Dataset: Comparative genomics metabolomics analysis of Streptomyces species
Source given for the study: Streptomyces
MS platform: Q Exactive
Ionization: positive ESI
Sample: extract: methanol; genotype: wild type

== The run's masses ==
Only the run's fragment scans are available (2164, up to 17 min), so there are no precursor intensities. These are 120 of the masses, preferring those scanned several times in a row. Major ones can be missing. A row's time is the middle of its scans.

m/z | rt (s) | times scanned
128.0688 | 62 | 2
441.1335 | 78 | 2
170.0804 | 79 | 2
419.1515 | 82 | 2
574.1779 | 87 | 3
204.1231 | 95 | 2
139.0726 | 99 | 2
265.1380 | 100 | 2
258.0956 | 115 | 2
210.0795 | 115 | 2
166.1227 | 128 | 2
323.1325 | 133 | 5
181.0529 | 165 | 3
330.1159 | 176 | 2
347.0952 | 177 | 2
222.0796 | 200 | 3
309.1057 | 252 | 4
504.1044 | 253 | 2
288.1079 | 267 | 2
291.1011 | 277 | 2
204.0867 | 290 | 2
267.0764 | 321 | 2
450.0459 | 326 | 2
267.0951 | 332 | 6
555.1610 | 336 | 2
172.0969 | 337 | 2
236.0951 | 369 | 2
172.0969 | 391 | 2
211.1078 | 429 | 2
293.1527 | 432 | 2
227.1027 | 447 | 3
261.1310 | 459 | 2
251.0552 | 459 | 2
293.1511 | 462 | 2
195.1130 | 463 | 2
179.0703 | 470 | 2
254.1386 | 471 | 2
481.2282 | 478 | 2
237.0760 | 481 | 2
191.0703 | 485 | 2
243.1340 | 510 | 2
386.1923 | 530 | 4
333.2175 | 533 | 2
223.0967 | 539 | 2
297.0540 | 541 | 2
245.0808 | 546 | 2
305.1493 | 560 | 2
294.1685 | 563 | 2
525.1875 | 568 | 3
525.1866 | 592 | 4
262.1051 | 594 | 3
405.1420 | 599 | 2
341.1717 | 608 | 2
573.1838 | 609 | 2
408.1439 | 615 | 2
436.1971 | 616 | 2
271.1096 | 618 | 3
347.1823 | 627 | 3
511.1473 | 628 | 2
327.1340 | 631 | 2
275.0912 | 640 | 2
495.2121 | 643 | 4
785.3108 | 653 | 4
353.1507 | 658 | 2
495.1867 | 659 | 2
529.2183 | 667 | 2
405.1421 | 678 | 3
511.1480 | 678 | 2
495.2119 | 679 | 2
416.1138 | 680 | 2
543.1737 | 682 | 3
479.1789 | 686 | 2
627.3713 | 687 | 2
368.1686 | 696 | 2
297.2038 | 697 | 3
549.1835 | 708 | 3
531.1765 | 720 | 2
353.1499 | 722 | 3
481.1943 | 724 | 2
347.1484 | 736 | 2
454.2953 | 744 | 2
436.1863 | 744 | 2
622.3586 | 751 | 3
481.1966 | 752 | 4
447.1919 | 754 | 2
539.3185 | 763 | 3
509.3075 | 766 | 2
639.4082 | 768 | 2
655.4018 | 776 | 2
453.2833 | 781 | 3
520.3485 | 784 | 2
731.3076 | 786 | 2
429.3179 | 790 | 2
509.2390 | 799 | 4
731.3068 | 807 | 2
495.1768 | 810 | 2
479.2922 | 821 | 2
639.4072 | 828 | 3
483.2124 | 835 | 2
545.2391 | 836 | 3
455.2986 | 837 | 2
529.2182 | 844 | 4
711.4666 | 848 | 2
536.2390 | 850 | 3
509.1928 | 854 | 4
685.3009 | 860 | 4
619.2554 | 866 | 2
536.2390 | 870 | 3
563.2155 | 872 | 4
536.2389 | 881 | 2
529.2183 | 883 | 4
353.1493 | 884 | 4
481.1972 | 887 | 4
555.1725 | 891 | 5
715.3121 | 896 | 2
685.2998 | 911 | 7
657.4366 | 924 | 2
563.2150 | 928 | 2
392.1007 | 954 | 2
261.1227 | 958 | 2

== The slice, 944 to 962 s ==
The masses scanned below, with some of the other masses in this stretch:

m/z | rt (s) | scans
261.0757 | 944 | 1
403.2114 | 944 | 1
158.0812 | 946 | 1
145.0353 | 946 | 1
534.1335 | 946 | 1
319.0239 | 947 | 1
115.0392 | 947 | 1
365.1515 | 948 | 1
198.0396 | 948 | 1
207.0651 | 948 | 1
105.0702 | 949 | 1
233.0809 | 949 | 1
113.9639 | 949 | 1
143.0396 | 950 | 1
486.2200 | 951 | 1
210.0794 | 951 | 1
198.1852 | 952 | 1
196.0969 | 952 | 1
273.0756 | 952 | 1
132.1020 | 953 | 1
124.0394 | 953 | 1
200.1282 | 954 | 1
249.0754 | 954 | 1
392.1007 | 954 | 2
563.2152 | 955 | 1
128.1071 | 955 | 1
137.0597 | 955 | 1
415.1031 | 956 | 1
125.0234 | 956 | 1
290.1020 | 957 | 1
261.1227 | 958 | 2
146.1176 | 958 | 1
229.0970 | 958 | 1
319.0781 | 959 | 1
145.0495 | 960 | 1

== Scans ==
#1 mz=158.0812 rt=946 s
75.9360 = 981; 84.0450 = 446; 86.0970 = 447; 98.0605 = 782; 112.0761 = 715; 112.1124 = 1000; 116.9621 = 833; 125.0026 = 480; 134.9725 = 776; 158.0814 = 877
Neutral losses: CH2O2 to 112.0761, C2H4O2 to 98.0605. Peaks explained: 112.0761 C6H10NO+, 98.0605 C5H8NO+, 86.0970 C5H12N+, 84.0450 C4H6NO+. Likely formula C7H11NO3 ([M+H]+, ion C7H12NO3+).

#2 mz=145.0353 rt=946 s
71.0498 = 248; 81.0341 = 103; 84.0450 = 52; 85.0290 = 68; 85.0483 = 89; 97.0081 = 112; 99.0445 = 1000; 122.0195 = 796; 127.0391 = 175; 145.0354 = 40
No formula scored well. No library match.

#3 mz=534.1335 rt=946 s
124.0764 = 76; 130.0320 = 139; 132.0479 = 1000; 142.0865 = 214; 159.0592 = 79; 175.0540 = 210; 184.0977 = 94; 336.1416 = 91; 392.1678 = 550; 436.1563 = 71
By mass alone: 142.0865 C7H12NO2+, 124.0764 C7H10NO+. No formula scored well. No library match.

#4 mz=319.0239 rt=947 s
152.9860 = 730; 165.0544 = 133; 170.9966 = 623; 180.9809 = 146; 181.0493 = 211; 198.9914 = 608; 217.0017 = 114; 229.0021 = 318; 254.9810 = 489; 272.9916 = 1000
Reads as metal adduct ion.

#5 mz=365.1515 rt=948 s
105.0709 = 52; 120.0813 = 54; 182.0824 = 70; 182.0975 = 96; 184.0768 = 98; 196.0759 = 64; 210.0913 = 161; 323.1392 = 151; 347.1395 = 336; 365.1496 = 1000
By mass alone: 120.0813 C8H10N+. No formula scored well. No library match.

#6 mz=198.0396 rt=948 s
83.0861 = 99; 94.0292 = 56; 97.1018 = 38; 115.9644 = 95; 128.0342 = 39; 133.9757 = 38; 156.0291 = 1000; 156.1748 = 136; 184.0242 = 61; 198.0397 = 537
Neutral losses: C2H2O to 156.0291. Fragments: 184.0242 C7H6NO5+, 156.0291 C6H6NO4+, 94.0292 C5H4NO+. Likely formula C8H7NO5 ([M+H]+, ion C8H8NO5+).

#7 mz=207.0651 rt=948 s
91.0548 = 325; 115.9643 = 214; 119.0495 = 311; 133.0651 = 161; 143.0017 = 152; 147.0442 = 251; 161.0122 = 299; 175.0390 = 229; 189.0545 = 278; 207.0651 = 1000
Fragments: 189.0545 C11H9O3+, 119.0495 C8H7O+, 91.0548 C7H7+. Ion formula C11H11O4+; adduct and structure open.

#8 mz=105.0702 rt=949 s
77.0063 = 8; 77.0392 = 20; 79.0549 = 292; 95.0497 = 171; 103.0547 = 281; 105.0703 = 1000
Ion formula C8H9+; adduct and structure open.

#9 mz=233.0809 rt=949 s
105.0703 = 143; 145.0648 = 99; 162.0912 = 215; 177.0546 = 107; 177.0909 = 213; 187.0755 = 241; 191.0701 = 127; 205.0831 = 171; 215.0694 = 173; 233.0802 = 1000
Neutral losses: C2H2O to 191.0701, CH2O2 to 187.0755. By mass alone: 145.0648 C10H9O+, 105.0703 C8H9+. No formula scored well. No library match.

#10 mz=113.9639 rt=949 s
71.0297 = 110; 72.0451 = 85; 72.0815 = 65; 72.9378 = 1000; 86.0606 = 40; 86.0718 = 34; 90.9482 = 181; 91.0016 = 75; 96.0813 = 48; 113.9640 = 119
Probably not a sample metabolite as such: iron adduct ion, FeC2H4NO+.

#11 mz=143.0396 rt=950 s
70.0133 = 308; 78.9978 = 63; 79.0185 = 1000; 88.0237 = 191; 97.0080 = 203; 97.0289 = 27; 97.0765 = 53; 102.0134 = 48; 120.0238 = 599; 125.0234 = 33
No formula scored well. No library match.

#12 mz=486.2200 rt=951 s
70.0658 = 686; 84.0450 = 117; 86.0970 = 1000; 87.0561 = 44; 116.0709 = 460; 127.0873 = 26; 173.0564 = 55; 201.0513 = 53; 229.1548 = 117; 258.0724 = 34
By mass alone: 173.0564 C6H9N2O4+, 116.0709 C5H10NO2+, 86.0970 C5H12N+, 84.0450 C4H6NO+. No formula scored well. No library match.

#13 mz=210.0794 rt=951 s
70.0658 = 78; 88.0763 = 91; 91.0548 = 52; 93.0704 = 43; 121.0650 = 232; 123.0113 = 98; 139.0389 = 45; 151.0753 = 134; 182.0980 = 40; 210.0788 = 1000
Tentative composition C7H16NO4S+.

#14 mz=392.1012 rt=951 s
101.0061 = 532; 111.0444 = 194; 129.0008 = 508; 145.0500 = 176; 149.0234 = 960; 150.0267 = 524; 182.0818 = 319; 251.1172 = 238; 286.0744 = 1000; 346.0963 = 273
Neutral losses: CH2O2 to 346.0963. Formula candidates: C15H22NO9S+ 0.68. Top candidate: [M+H]+ of C15H21NO9S. Under C15H22NO9S+: peaks explained: 286.0744 C12H16NO5S+, 149.0234 C8H5O3+, 129.0008 C5H5O2S+, 101.0061 C4H5OS+. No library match.

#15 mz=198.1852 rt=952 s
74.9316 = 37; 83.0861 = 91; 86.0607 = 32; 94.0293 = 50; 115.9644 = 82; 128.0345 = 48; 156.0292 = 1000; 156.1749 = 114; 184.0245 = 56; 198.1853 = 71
Neutral losses: C2H2O to 156.1749. Likely formula C12H23NO ([M+H]+, ion C12H24NO+). Some main peaks are unassigned, so the spectrum may be mixed.

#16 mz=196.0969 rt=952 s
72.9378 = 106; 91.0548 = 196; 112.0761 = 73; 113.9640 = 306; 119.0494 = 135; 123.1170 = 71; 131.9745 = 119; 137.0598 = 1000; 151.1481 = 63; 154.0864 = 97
Ion formula C10H14NO3+; adduct and structure open.

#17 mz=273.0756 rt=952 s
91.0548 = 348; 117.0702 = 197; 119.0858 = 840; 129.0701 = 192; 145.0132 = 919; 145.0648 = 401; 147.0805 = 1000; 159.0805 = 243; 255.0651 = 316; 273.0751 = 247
Neutral losses: H2O to 255.0651. Likely formula C15H12O5 ([M+H]+, ion C15H13O5+).

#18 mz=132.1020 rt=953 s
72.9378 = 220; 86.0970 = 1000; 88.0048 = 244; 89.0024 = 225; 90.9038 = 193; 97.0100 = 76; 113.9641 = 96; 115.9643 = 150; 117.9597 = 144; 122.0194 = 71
Neutral losses: CH2O2 to 86.0970. Likely formula C6H13NO2 ([M+H]+, ion C6H14NO2+). Some main peaks are unassigned, so the spectrum may be mixed.

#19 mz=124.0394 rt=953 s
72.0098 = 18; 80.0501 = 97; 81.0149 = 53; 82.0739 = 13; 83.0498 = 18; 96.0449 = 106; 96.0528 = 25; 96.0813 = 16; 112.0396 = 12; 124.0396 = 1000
Neutral losses: CO to 96.0449, CO2 to 80.0501. Assigned ions: 96.0449 C5H6NO+, 80.0501 C5H6N+. Likely formula C6H5NO2 ([M+H]+, ion C6H6NO2+).
Ranked candidates for C6H5NO2 [M+H]+: 0.21 nicotinic acid, O=C(O)c1cccnc1; 0.06 Isonicotinic acid, O=C(O)c1ccncc1; 0.73 none of these

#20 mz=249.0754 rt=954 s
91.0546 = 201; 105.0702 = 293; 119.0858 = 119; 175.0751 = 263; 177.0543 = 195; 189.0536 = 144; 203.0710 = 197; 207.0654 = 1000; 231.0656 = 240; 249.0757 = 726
Likely formula C13H12O5 ([M+H]+, ion C13H13O5+).

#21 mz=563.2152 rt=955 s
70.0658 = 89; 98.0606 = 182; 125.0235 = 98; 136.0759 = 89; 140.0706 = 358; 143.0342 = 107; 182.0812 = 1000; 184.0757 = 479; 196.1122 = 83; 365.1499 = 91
By mass alone: 143.0342 C6H7O4+, 140.0706 C7H10NO2+, 125.0235 C6H5O3+, 98.0606 C5H8NO+, 70.0658 C4H8N+. Formula candidates: C32H32N2NaO6+ 0.10. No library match.

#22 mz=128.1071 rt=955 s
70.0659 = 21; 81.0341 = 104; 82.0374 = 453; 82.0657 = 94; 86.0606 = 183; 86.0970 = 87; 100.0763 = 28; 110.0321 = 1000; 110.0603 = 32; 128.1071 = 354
Neutral losses: C3H6 to 86.0606. Tentative composition C7H14NO+. Some main peaks are unassigned, so the spectrum may be mixed.

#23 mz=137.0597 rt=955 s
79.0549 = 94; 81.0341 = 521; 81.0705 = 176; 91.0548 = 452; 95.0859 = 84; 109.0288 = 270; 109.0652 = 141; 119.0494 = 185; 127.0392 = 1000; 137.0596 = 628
Neutral losses: H2O to 119.0494, CO to 109.0652, C2H4 to 109.0288, CH2O2 to 91.0548. Ion formula C8H9O2+; adduct and structure open.

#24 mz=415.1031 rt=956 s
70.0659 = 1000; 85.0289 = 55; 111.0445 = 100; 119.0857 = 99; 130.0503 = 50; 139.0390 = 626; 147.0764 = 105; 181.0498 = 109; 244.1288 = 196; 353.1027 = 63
By mass alone: 147.0764 C5H11N2O3+, 139.0390 C7H7O3+, 119.0857 C9H11+, 111.0445 C6H7O2+, 85.0289 C4H5O2+. No formula scored well. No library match.

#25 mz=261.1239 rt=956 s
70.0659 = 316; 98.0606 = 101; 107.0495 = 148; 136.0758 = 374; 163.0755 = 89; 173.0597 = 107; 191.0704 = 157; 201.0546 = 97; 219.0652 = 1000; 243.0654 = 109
By mass alone: 136.0758 C8H10NO+, 107.0495 C7H7O+, 98.0606 C5H8NO+. No formula scored well. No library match.

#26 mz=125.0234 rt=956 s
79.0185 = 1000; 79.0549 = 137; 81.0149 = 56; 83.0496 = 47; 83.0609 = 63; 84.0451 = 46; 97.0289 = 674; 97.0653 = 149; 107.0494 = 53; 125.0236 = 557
Neutral losses: CO to 97.0289, CH2O2 to 79.0185. Likely formula C6H4O3 ([M+H]+, ion C6H5O3+).
Ranked candidates for C6H4O3 [M+H]+: 0.12 2,5-Furandicarboxaldehyde, O=Cc1ccc(C=O)o1; 0.04 6-oxopyran-3-carbaldehyde, O=Cc1ccc(=O)oc1; 0.04 2-(5-oxofuran-2-ylidene)acetaldehyde, O=CC=C1C=CC(=O)O1; 0.03 7,8-dioxabicyclo[4.2.0]octa-1,3,5-trien-2-ol, Oc1cccc2ooc12; 0.77 none of these

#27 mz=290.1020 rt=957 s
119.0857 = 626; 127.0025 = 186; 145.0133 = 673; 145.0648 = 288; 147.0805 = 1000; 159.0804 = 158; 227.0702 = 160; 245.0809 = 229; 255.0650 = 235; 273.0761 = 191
Peaks explained: 255.0650 C15H11O4+, 245.0809 C14H13O4+, 147.0805 C10H11O+, 145.0648 C10H9O+, 145.0133 C5H5O5+, 119.0857 C9H11+. Ion formula C15H16NO5+; adduct and structure open.

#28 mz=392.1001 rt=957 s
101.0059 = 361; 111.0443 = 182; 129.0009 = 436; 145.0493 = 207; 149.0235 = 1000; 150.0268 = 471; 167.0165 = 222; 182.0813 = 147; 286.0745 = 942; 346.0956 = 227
Neutral losses: CH2O2 to 346.0956. By mass alone: 149.0235 C8H5O3+, 111.0443 C6H7O2+. No formula scored well. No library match.

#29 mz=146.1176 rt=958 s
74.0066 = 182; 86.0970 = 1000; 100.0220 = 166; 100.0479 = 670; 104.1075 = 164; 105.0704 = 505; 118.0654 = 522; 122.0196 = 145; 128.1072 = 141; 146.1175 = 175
Neutral losses: H2O to 128.1072, C2H2O to 104.1075, C2H4O2 to 86.0970. Assigned ions: 128.1072 C7H14NO+, 104.1075 C5H14NO+, 86.0970 C5H12N+. Ion formula C7H16NO2+; adduct and structure open.

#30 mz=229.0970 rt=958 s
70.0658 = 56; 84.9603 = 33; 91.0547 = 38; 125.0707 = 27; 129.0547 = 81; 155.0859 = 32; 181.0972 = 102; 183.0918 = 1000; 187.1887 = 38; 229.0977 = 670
Tentative composition C13H13N2O2+.
Ranked candidates for C13H12N2O2 [M+H]+: 0.16 CC1=NC(C(=O)O)Cc2c1[nH]c1ccccc21; 0.84 none of these

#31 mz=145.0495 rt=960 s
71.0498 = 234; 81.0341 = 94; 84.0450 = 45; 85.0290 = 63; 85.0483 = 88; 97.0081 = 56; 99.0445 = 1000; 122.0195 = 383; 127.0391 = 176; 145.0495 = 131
Ion formula C6H9O4+; adduct and structure open.

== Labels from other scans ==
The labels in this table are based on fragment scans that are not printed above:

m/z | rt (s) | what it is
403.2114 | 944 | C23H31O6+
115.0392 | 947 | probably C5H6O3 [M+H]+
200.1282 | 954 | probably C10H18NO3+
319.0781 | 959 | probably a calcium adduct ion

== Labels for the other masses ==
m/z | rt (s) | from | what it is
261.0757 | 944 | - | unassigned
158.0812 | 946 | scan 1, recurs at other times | probably C7H11NO3 [M+H]+ (perhaps background, or a peak's tail)
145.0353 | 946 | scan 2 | unassigned
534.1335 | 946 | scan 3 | unassigned
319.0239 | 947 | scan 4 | probably a metal adduct ion
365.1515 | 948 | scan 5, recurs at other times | unassigned (perhaps background, or a peak's tail)
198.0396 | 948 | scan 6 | probably C8H7NO5 [M+H]+
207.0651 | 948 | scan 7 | C11H11O4+
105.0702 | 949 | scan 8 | probably C8H9+
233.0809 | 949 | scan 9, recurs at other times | unassigned (perhaps background, or a peak's tail)
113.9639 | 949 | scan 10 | probably an iron adduct ion
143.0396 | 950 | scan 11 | unassigned
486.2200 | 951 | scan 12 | unassigned
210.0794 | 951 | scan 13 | tentatively C7H16NO4S+
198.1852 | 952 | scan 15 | probably C12H23NO [M+H]+ (the spectrum may be mixed)
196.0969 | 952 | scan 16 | C10H14NO3+
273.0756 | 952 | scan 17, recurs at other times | probably C15H12O5 [M+H]+ (perhaps background, or a peak's tail)
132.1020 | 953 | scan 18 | probably C6H13NO2 [M+H]+ (the spectrum may be mixed)
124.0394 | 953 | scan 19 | probably C6H5NO2 [M+H]+
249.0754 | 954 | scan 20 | probably C13H12O5 [M+H]+
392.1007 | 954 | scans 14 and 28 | unassigned
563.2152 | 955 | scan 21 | unassigned
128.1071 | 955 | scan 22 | tentatively C7H14NO+ (the spectrum may be mixed)
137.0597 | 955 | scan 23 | C8H9O2+
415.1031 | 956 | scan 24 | unassigned
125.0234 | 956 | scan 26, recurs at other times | probably C6H4O3 [M+H]+ (perhaps background, or a peak's tail)
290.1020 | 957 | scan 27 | C15H16NO5+
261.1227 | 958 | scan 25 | unassigned
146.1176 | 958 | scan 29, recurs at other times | probably C7H16NO2+ (perhaps background, or a peak's tail)
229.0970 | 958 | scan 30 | tentatively C13H13N2O2+
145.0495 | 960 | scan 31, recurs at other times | C6H9O4+ (perhaps background, or a peak's tail)